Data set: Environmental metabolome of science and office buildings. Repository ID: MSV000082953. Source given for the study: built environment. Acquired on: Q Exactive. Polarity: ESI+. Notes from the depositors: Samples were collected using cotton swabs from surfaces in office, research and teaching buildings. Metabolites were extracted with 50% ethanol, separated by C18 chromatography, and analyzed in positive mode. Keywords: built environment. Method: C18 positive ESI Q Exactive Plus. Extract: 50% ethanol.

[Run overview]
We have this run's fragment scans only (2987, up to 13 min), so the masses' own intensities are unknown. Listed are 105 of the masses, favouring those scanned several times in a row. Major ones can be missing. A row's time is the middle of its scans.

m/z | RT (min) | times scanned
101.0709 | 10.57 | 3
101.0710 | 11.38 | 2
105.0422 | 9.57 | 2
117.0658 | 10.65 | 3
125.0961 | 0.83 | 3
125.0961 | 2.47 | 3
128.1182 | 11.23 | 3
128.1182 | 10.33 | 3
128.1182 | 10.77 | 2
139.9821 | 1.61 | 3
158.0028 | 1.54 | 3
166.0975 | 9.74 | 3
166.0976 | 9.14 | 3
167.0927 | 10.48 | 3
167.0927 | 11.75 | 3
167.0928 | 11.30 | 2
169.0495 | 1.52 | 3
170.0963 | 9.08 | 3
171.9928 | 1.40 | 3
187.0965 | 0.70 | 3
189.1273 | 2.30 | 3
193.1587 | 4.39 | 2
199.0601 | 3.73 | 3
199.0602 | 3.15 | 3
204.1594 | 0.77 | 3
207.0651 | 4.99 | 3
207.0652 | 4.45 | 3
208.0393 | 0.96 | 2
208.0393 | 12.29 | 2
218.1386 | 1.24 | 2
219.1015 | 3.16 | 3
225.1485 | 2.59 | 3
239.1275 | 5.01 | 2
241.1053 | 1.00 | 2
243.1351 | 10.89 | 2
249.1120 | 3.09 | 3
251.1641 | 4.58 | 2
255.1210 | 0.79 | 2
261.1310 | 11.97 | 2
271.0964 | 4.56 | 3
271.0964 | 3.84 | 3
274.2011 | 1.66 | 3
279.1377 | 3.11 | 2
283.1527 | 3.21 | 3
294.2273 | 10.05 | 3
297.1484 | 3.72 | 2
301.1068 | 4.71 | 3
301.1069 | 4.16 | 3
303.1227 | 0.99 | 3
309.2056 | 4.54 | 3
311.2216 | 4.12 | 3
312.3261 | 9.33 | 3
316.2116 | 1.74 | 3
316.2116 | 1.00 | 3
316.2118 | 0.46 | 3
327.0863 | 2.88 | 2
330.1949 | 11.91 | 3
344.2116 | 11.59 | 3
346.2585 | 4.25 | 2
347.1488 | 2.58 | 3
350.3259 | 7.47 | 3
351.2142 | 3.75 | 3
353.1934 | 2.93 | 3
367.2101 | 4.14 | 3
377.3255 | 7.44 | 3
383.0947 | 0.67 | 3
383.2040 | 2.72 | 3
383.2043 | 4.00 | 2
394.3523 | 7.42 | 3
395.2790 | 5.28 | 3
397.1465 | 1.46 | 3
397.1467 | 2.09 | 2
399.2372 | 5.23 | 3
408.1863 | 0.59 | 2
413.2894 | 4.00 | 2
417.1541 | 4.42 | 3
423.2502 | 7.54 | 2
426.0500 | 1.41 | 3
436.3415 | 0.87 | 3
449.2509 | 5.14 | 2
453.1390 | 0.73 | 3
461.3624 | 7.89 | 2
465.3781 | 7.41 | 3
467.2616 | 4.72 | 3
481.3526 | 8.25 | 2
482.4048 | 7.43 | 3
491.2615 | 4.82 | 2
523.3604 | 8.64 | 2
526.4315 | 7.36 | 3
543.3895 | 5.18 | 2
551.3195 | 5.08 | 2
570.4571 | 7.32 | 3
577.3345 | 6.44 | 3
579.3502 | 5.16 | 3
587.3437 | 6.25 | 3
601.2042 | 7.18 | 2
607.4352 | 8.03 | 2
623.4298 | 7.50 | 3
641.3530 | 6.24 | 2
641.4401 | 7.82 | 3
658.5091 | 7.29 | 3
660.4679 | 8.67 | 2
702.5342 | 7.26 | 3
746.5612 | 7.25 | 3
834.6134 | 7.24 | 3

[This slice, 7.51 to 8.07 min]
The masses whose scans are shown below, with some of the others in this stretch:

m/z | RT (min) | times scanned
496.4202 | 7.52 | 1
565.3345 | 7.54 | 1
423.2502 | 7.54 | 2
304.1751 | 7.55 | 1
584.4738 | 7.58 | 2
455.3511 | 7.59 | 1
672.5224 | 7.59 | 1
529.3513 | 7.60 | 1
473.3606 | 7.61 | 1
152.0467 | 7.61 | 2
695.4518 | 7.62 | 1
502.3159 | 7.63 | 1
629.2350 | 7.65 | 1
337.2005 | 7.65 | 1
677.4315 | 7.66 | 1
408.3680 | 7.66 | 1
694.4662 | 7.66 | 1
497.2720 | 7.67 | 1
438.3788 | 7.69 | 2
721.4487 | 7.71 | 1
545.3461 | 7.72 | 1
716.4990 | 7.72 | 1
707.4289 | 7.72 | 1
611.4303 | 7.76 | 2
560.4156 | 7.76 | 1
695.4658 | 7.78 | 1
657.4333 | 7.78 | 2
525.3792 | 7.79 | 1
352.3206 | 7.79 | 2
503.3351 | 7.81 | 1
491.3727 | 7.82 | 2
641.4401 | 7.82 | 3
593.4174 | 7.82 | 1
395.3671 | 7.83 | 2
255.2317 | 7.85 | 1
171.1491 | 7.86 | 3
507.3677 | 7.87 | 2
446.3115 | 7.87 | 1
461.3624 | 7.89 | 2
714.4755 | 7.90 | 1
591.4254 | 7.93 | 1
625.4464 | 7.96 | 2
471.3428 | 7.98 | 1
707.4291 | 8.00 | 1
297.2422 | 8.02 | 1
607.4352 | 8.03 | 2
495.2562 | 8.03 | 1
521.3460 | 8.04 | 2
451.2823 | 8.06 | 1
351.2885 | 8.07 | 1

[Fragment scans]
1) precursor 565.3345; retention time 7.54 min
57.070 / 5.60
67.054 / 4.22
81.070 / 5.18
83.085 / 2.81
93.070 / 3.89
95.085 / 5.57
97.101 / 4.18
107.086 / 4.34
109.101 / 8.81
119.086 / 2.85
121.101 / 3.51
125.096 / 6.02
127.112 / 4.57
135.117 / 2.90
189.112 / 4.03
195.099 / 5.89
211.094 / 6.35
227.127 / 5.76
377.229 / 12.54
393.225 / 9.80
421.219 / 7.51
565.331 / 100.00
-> Best ion formula, uncertain: C29H50NaO9+.
Assigned peaks: m/z 565.331 C29H50NaO9+ (precursor); m/z 421.219 C21H34NaO7+; m/z 393.225 C20H34NaO6+; m/z 377.229 C20H34NaO5+; m/z 227.127 C12H19O4+; m/z 211.094 C9H16NaO4+; m/z 195.099 C9H16NaO3+; m/z 189.112 C9H17O4+; m/z 135.117 C10H15+; m/z 127.112 C8H15O+; m/z 119.086 C9H11+; m/z 109.101 C8H13+; m/z 107.086 C8H11+; m/z 97.101 C7H13+; m/z 95.085 C7H11+; m/z 93.070 C7H9+; m/z 83.085 C6H11+; m/z 81.070 C6H9+; m/z 67.054 C5H7+; m/z 57.070 C4H9+

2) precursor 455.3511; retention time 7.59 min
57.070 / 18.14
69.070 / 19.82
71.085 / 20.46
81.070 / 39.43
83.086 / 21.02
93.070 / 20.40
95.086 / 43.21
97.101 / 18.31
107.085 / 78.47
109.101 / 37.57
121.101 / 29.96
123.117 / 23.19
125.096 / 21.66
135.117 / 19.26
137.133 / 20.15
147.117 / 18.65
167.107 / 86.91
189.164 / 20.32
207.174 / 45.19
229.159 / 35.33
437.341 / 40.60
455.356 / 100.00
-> Ion C30H47O3+; neutral C30H46O3, RDBE 8; structure open.
Assigned peaks: m/z 455.356 C30H47O3+ (precursor); m/z 437.341 C30H45O2+ (H2O lost); m/z 229.159 C16H21O+; m/z 207.174 C14H23O+; m/z 189.164 C14H21+; m/z 167.107 C10H15O2+; m/z 147.117 C11H15+; m/z 137.133 C10H17+; m/z 135.117 C10H15+; m/z 123.117 C9H15+; m/z 109.101 C8H13+; m/z 107.085 C8H11+; m/z 97.101 C7H13+; m/z 95.086 C7H11+; m/z 93.070 C7H9+; m/z 83.086 C6H11+; m/z 81.070 C6H9+; m/z 71.085 C5H11+; m/z 69.070 C5H9+; m/z 57.070 C4H9+

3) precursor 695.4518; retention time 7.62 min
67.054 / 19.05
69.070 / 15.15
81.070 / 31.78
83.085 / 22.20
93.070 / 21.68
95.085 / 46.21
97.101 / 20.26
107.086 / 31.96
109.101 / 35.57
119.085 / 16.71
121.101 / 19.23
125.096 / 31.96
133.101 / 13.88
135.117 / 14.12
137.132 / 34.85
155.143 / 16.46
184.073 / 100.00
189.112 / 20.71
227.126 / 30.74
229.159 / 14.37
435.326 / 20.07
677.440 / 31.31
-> Ion C42H63O8+; neutral C42H62O8, RDBE 12; structure open.
Assigned peaks: m/z 677.440 C42H61O7+ (H2O lost); m/z 435.326 C30H43O2+; m/z 229.159 C16H21O+; m/z 189.112 C9H17O4+; m/z 155.143 C10H19O+; m/z 137.132 C10H17+; m/z 135.117 C10H15+; m/z 133.101 C10H13+; m/z 119.085 C9H11+; m/z 109.101 C8H13+; m/z 107.086 C8H11+; m/z 97.101 C7H13+; m/z 95.085 C7H11+; m/z 93.070 C7H9+; m/z 83.085 C6H11+; m/z 81.070 C6H9+; m/z 69.070 C5H9+; m/z 67.054 C5H7+

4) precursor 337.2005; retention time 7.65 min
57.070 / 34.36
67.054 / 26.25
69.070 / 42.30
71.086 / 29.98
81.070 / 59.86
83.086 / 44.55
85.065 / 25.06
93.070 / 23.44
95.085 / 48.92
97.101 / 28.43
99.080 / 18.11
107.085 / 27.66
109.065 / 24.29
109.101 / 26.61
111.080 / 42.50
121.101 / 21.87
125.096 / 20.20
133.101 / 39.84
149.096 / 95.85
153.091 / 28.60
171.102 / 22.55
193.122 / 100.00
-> Best ion formula, uncertain: C19H29O5+.
Assigned peaks: m/z 193.122 C12H17O2+; m/z 171.102 C9H15O3+; m/z 153.091 C9H13O2+; m/z 149.096 C10H13O+; m/z 133.101 C10H13+; m/z 111.080 C7H11O+; m/z 109.101 C8H13+; m/z 109.065 C7H9O+; m/z 107.085 C8H11+; m/z 99.080 C6H11O+; m/z 97.101 C7H13+; m/z 95.085 C7H11+; m/z 93.070 C7H9+; m/z 85.065 C5H9O+; m/z 83.086 C6H11+; m/z 81.070 C6H9+; m/z 71.086 C5H11+; m/z 69.070 C5H9+; m/z 67.054 C5H7+; m/z 57.070 C4H9+

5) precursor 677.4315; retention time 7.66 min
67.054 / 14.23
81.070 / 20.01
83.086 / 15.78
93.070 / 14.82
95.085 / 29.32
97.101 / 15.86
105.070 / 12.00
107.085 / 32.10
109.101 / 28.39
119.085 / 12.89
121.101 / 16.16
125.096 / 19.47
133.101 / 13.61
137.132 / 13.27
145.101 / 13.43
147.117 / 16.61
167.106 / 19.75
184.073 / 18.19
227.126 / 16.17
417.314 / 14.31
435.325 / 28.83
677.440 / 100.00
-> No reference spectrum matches. Candidate ion formulas, none certain: C42H62O5P+ 0.15. Low-mass fragments fit 147.117 C11H15+, 145.101 C11H13+, 137.132 C10H17+, 133.101 C10H13+, 119.085 C9H11+, 109.101 C8H13+, 107.085 C8H11+, 105.070 C8H9+, 97.101 C7H13+, 95.085 C7H11+, 93.070 C7H9+, 83.086 C6H11+, 81.070 C6H9+, 67.054 C5H7+.

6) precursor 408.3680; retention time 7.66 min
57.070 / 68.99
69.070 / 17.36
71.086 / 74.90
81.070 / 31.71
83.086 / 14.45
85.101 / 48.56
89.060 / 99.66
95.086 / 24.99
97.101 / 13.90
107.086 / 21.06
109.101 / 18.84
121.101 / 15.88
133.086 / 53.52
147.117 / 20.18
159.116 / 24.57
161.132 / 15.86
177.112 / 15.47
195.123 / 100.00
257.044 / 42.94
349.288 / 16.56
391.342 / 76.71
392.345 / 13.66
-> C22H50NO5+; most likely C22H46O5 as [M+NH4]+. No structure assigned.
Ranked candidates for C22H46O5 [M+NH4]+: 43% 2-[2-[2-(2-tetradecoxyethoxy)ethoxy]ethoxy]ethanol, CCCCCCCCCCCCCCOCCOCCOCCOCCO; 57% none of these
Assigned peaks: m/z 391.342 C22H47O5+ (NH3 lost); m/z 195.123 C8H19O5+; m/z 161.132 C12H17+; m/z 159.116 C12H15+; m/z 147.117 C11H15+; m/z 109.101 C8H13+; m/z 107.086 C8H11+; m/z 97.101 C7H13+; m/z 95.086 C7H11+; m/z 85.101 C6H13+; m/z 83.086 C6H11+; m/z 81.070 C6H9+; m/z 71.086 C5H11+; m/z 69.070 C5H9+; m/z 57.070 C4H9+

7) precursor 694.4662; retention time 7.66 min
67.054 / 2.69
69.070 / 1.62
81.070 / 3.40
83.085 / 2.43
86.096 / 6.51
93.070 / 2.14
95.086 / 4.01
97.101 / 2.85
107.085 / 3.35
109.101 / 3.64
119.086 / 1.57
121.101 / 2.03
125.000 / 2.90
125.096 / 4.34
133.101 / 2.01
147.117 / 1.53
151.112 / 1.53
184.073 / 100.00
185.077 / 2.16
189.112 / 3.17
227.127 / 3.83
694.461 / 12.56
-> Ion formula C35H69NO10P+; adduct and structure open.
Assigned peaks: m/z 694.461 C35H69NO10P+ (precursor); m/z 184.073 C5H15NO4P+; m/z 95.086 C7H11+; m/z 86.096 C5H12N+

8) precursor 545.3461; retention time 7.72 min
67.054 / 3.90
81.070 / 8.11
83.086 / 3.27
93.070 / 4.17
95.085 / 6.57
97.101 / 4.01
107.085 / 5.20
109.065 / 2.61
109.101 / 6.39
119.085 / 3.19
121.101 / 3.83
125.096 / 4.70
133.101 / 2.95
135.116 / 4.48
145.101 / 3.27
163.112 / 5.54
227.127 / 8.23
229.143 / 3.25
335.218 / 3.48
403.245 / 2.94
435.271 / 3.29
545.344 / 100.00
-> Best ion formula, uncertain: C30H50NaO7+.
Assigned peaks: m/z 545.344 C30H50NaO7+ (precursor); m/z 435.271 C23H40NaO6+; m/z 403.245 C22H36NaO5+; m/z 335.218 C18H32NaO4+; m/z 229.143 C12H21O4+; m/z 227.127 C12H19O4+; m/z 163.112 C11H15O+; m/z 145.101 C11H13+; m/z 135.116 C10H15+; m/z 133.101 C10H13+; m/z 119.085 C9H11+; m/z 109.101 C8H13+; m/z 109.065 C7H9O+; m/z 107.085 C8H11+; m/z 97.101 C7H13+; m/z 95.085 C7H11+; m/z 93.070 C7H9+; m/z 83.086 C6H11+; m/z 81.070 C6H9+; m/z 67.054 C5H7+

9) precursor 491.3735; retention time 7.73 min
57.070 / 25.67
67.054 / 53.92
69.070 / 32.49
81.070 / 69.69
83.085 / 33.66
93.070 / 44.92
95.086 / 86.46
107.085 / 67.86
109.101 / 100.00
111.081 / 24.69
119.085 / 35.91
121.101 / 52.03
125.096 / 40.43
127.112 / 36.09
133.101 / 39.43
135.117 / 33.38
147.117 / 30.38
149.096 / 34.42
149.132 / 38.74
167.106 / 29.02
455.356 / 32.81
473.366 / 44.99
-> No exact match. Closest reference: Panaxatriol, CC1(C)CCCC(C)(C2CCC3(C)C2C(O)CC2C4(C)CCC(O)C(C)(C)C4C(O)CC23C)O1 ([M+H-H2O]+ 459.3833), shifted by +31.9898 (+O2). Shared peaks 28, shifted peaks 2. Ion formula C30H51O5+. The link is tentative.
Assigned peaks: m/z 167.106 C10H15O2+; m/z 149.132 C11H17+; m/z 147.117 C11H15+; m/z 135.117 C10H15+; m/z 133.101 C10H13+; m/z 127.112 C8H15O+; m/z 119.085 C9H11+; m/z 109.101 C8H13+; m/z 107.085 C8H11+; m/z 95.086 C7H11+; m/z 93.070 C7H9+; m/z 83.085 C6H11+; m/z 81.070 C6H9+; m/z 69.070 C5H9+; m/z 67.054 C5H7+; m/z 57.070 C4H9+

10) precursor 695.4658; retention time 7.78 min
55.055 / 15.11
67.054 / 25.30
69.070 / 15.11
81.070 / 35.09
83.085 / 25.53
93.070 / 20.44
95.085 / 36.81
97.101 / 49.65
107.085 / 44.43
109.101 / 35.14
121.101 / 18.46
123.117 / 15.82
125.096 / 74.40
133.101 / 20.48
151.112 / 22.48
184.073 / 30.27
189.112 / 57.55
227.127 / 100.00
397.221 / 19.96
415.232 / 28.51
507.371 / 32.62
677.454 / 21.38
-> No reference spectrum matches. Candidate ion formulas, none certain: C39H68O8P+ 0.72; C38H67N2O7S+ 0.09. The first would be C39H67O8P as [M+H]+. If C39H68O8P+: fragment formulas: 677.454 C39H66O7P+, 227.127 C12H19O4+, 189.112 C9H17O4+, 151.112 C10H15O+, 133.101 C10H13+, 123.117 C9H15+, 109.101 C8H13+, 107.085 C8H11+, 97.101 C7H13+, 95.085 C7H11+, 93.070 C7H9+, 83.085 C6H11+, 81.070 C6H9+, 69.070 C5H9+, 67.054 C5H7+, 55.055 C4H7+. Losses from the precursor: H2O to 677.454.

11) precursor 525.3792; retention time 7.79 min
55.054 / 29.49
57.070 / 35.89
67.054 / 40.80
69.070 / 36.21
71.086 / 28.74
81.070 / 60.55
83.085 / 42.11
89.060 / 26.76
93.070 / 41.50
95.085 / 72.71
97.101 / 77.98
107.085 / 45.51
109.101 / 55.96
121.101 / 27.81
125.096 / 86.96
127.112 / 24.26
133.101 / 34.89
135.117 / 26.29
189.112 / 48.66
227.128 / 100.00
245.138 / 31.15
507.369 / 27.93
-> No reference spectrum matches. Candidate ion formulas, none certain: C30H53O7+ 0.90. The first would be C30H52O7 as [M+H]+. If C30H53O7+: fragments: 507.369 C30H51O6+, 245.138 C12H21O5+, 227.128 C12H19O4+, 189.112 C9H17O4+, 135.117 C10H15+, 133.101 C10H13+, 127.112 C8H15O+, 109.101 C8H13+, 107.085 C8H11+, 97.101 C7H13+, 95.085 C7H11+, 93.070 C7H9+, 83.085 C6H11+, 81.070 C6H9+, 71.086 C5H11+, 69.070 C5H9+, 67.054 C5H7+, 57.070 C4H9+, 55.054 C4H7+. Losses from the precursor: H2O to 507.369.

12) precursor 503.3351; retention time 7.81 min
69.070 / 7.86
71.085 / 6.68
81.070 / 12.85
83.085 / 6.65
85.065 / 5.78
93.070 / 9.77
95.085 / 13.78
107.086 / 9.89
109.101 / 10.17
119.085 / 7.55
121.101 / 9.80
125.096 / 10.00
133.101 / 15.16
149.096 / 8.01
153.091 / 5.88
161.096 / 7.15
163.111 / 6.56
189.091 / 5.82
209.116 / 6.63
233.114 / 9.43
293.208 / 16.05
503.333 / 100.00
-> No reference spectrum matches. No formula scored well. Low-mass fragments fit 149.096 C10H13O+, 133.101 C10H13+, 119.085 C9H11+, 109.101 C8H13+, 107.086 C8H11+, 95.085 C7H11+, 93.070 C7H9+, 85.065 C5H9O+, 83.085 C6H11+, 81.070 C6H9+, 71.085 C5H11+, 69.070 C5H9+.

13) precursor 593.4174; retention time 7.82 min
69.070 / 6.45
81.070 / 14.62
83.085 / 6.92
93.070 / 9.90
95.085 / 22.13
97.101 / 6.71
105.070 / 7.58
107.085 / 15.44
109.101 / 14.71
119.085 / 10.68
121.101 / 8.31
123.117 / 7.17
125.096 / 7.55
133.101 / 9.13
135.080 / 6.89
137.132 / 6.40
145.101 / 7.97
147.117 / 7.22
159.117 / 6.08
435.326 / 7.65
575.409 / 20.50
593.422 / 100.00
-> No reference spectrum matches. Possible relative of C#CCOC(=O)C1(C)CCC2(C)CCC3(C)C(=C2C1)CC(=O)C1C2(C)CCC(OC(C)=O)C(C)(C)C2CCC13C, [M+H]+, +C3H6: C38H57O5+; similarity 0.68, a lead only. Candidate ion formulas, none certain: C30H61N2O7S+ 0.22. Low-mass fragments fit 159.117 C12H15+, 147.117 C11H15+, 145.101 C11H13+, 137.132 C10H17+, 135.080 C9H11O+, 133.101 C10H13+, 123.117 C9H15+, 119.085 C9H11+, 109.101 C8H13+, 107.085 C8H11+, 105.070 C8H9+, 97.101 C7H13+, 95.085 C7H11+, 93.070 C7H9+, 83.085 C6H11+, 81.070 C6H9+, 69.070 C5H9+.

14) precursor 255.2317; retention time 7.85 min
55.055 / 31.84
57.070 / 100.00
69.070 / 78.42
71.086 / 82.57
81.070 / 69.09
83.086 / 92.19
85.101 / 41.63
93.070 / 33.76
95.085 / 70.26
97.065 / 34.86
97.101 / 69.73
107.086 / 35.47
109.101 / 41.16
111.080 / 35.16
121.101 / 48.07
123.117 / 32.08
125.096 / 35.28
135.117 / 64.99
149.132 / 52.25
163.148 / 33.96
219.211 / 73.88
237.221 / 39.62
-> Ion formula C16H31O2+; adduct and structure open.
Assigned peaks: m/z 237.221 C16H29O+ (H2O lost); m/z 219.211 C16H27+ (2 H2O lost); m/z 135.117 C10H15+; m/z 123.117 C9H15+; m/z 111.080 C7H11O+; m/z 109.101 C8H13+; m/z 107.086 C8H11+; m/z 97.101 C7H13+; m/z 97.065 C6H9O+; m/z 95.085 C7H11+; m/z 93.070 C7H9+; m/z 85.101 C6H13+; m/z 83.086 C6H11+; m/z 81.070 C6H9+; m/z 71.086 C5H11+; m/z 69.070 C5H9+; m/z 57.070 C4H9+; m/z 55.055 C4H7+

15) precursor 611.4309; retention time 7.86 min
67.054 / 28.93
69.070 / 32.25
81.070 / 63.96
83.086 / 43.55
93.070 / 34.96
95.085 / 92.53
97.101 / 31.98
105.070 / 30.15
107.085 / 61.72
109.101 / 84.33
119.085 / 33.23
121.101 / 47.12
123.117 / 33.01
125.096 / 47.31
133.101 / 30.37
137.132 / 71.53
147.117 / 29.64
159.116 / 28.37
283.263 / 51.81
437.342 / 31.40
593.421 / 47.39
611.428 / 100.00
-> Best ion formula, uncertain: C38H59O6+.
Assigned peaks: m/z 611.428 C38H59O6+ (precursor); m/z 593.421 C38H57O5+ (H2O lost); m/z 437.342 C30H45O2+; m/z 283.263 C18H35O2+; m/z 159.116 C12H15+; m/z 147.117 C11H15+; m/z 137.132 C10H17+; m/z 133.101 C10H13+; m/z 123.117 C9H15+; m/z 119.085 C9H11+; m/z 109.101 C8H13+; m/z 107.085 C8H11+; m/z 105.070 C8H9+; m/z 97.101 C7H13+; m/z 95.085 C7H11+; m/z 93.070 C7H9+; m/z 83.086 C6H11+; m/z 81.070 C6H9+; m/z 69.070 C5H9+; m/z 67.054 C5H7+

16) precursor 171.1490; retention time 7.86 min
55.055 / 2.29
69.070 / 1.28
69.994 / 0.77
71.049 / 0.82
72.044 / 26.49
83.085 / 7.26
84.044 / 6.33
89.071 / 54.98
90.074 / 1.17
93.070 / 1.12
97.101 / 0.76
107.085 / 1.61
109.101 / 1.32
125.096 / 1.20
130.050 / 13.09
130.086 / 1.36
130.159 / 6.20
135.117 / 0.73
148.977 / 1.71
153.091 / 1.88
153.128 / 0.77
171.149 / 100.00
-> C9H19N2O+; most likely C9H18N2O as [M+H]+. No structure assigned.
Ranked candidates for C9H18N2O [M+H]+: 14% 3-Cyclohexyl-1,1-dimethylurea, CN(C)C(=O)NC1CCCCC1; 86% none of these
Assigned peaks: m/z 171.149 C9H19N2O+ (precursor); m/z 89.071 C3H9N2O+ (C6H10 lost); m/z 84.044 C4H6NO+ (C5H13N lost); m/z 83.085 C6H11+ (C3H8N2O lost); m/z 72.044 C3H6NO+ (C6H13N lost); m/z 55.055 C4H7+

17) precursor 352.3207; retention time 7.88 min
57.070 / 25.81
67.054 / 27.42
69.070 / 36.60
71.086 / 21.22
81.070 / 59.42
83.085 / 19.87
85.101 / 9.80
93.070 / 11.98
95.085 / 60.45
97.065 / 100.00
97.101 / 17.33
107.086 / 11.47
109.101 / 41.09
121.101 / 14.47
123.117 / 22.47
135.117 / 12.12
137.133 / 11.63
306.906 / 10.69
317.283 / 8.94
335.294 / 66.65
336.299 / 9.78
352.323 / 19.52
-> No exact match. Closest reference: FA 18:1 amide ([M+H]+ 282.2791), shifted by +70.0419 (+C4H6O). 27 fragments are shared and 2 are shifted. Formula C22H41NO2, [M+H]+. The link is tentative.
Assigned peaks: m/z 352.323 C22H42NO2+ (precursor); m/z 335.294 C22H39O2+ (NH3 lost); m/z 317.283 C22H37O+ (H2O + NH3 lost); m/z 135.117 C10H15+; m/z 123.117 C9H15+; m/z 109.101 C8H13+; m/z 107.086 C8H11+; m/z 97.101 C7H13+; m/z 97.065 C6H9O+; m/z 95.085 C7H11+; m/z 93.070 C7H9+; m/z 85.101 C6H13+; m/z 83.085 C6H11+; m/z 81.070 C6H9+; m/z 71.086 C5H11+; m/z 69.070 C5H9+; m/z 67.054 C5H7+; m/z 57.070 C4H9+

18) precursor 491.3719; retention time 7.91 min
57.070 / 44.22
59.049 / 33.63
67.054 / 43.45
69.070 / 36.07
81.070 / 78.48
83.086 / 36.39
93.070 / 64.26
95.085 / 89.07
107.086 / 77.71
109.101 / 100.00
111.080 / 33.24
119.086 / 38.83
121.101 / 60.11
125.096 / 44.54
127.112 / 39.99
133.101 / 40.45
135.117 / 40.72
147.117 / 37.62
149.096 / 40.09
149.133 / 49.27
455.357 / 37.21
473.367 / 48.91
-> Ion formula C30H51O5+; adduct and structure open.
Assigned peaks: m/z 149.133 C11H17+; m/z 149.096 C10H13O+; m/z 147.117 C11H15+; m/z 135.117 C10H15+; m/z 133.101 C10H13+; m/z 127.112 C8H15O+; m/z 119.086 C9H11+; m/z 111.080 C7H11O+; m/z 109.101 C8H13+; m/z 107.086 C8H11+; m/z 95.085 C7H11+; m/z 93.070 C7H9+; m/z 83.086 C6H11+; m/z 81.070 C6H9+; m/z 69.070 C5H9+; m/z 67.054 C5H7+; m/z 59.049 C3H7O+; m/z 57.070 C4H9+

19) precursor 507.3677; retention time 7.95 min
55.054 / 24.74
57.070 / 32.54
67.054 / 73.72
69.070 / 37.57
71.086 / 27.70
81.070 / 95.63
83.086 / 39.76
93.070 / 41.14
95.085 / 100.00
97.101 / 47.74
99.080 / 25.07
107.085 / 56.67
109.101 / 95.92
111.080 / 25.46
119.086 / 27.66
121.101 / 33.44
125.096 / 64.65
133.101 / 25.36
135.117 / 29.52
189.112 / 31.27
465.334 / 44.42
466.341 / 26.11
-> Best ion formula, uncertain: C30H51O6+.
Assigned peaks: m/z 189.112 C9H17O4+; m/z 135.117 C10H15+; m/z 133.101 C10H13+; m/z 119.086 C9H11+; m/z 111.080 C7H11O+; m/z 109.101 C8H13+; m/z 107.085 C8H11+; m/z 99.080 C6H11O+; m/z 97.101 C7H13+; m/z 95.085 C7H11+; m/z 93.070 C7H9+; m/z 83.086 C6H11+; m/z 81.070 C6H9+; m/z 71.086 C5H11+; m/z 69.070 C5H9+; m/z 67.054 C5H7+; m/z 57.070 C4H9+; m/z 55.054 C4H7+

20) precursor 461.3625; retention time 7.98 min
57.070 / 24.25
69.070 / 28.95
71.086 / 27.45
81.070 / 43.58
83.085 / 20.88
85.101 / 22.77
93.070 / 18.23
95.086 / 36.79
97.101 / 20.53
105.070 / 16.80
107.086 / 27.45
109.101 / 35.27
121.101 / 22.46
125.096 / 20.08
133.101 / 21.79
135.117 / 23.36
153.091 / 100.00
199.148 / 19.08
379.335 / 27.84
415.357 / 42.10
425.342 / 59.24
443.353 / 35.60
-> Ion formula C29H49O4+; adduct and structure open.
Assigned peaks: m/z 443.353 C29H47O3+ (H2O lost); m/z 425.342 C29H45O2+ (2 H2O lost); m/z 415.357 C28H47O2+ (CH2O2 lost); m/z 379.335 C28H43+; m/z 199.148 C15H19+; m/z 153.091 C9H13O2+; m/z 135.117 C10H15+; m/z 133.101 C10H13+; m/z 109.101 C8H13+; m/z 107.086 C8H11+; m/z 105.070 C8H9+; m/z 97.101 C7H13+; m/z 95.086 C7H11+; m/z 93.070 C7H9+; m/z 85.101 C6H13+; m/z 83.085 C6H11+; m/z 81.070 C6H9+; m/z 71.086 C5H11+; m/z 69.070 C5H9+; m/z 57.070 C4H9+

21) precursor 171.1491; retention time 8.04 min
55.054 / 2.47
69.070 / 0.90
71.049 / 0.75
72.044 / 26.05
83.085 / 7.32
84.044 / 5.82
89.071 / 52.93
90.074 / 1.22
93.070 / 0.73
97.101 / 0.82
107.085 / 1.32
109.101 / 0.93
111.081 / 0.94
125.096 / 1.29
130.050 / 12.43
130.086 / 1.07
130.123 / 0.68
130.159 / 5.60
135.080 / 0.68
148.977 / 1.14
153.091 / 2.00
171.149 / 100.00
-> C9H19N2O+; most likely C9H18N2O as [M+H]+. No structure assigned.
Ranked candidates for C9H18N2O [M+H]+: 14% 3-Cyclohexyl-1,1-dimethylurea, CN(C)C(=O)NC1CCCCC1; 86% none of these
Assigned peaks: m/z 171.149 C9H19N2O+ (precursor); m/z 89.071 C3H9N2O+ (C6H10 lost); m/z 84.044 C4H6NO+ (C5H13N lost); m/z 83.085 C6H11+ (C3H8N2O lost); m/z 72.044 C3H6NO+ (C6H13N lost); m/z 55.054 C4H7+

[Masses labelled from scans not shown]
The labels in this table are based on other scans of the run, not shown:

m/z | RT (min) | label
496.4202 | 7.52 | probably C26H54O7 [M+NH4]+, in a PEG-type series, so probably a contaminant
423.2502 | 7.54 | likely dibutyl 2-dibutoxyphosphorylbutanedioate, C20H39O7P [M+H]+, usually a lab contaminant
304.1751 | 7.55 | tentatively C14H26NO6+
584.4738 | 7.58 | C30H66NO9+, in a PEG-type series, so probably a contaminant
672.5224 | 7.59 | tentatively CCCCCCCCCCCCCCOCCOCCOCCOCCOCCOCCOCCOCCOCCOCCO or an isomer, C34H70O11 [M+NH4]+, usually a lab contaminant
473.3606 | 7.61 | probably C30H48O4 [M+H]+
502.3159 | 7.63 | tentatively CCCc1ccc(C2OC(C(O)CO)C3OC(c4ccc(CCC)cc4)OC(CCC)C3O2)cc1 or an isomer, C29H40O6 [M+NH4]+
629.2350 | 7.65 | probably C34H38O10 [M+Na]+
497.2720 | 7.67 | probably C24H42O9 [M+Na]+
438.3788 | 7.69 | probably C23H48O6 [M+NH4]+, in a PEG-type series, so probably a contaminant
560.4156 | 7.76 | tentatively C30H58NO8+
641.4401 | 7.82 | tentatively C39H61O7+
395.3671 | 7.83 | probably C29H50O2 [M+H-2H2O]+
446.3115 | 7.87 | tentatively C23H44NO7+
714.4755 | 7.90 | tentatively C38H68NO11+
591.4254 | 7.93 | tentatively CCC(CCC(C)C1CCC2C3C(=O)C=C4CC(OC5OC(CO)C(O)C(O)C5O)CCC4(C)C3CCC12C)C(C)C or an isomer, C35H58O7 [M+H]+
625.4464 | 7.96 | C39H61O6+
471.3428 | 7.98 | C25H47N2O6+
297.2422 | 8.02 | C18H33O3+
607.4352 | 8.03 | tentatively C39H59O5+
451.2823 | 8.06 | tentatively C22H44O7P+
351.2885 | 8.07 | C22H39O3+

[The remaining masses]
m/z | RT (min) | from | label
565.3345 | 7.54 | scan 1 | tentatively C29H50NaO9+
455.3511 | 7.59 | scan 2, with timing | probably [M+H-H2O]+ of the molecule that gives 473.3606 (C30H48O4)
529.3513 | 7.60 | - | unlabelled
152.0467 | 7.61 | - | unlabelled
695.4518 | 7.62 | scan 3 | C42H63O8+
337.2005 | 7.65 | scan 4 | tentatively C19H29O5+
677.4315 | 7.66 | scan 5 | unlabelled
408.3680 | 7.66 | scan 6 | probably C22H46O5 [M+NH4]+, in a PEG-type series, so probably a contaminant
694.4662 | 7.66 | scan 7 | C35H69NO10P+
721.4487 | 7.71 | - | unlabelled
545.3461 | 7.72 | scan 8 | tentatively C30H50NaO7+
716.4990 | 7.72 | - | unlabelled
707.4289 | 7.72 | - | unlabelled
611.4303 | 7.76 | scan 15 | tentatively C38H59O6+
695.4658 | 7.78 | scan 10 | unlabelled
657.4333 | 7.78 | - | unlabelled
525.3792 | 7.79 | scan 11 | unlabelled
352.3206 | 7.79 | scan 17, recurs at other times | probably C22H41NO2 [M+H]+ (perhaps background, or a peak's tail)
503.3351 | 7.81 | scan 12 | unlabelled
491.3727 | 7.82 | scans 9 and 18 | C30H51O5+
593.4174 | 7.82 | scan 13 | unlabelled
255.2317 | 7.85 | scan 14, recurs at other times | C16H31O2+ (perhaps background, or a peak's tail)
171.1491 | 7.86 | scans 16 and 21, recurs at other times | probably C9H18N2O [M+H]+ (perhaps background, or a peak's tail)
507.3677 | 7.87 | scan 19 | tentatively C30H51O6+
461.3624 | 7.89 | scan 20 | C29H49O4+
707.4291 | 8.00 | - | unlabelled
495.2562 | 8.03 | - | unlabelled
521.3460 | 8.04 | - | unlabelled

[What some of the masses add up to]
- At 7.61 min, 2 masses probably come from one molecule, C30H48O4: 473.3606 [M+H]+ and 455.3511 [M+H-H2O]+.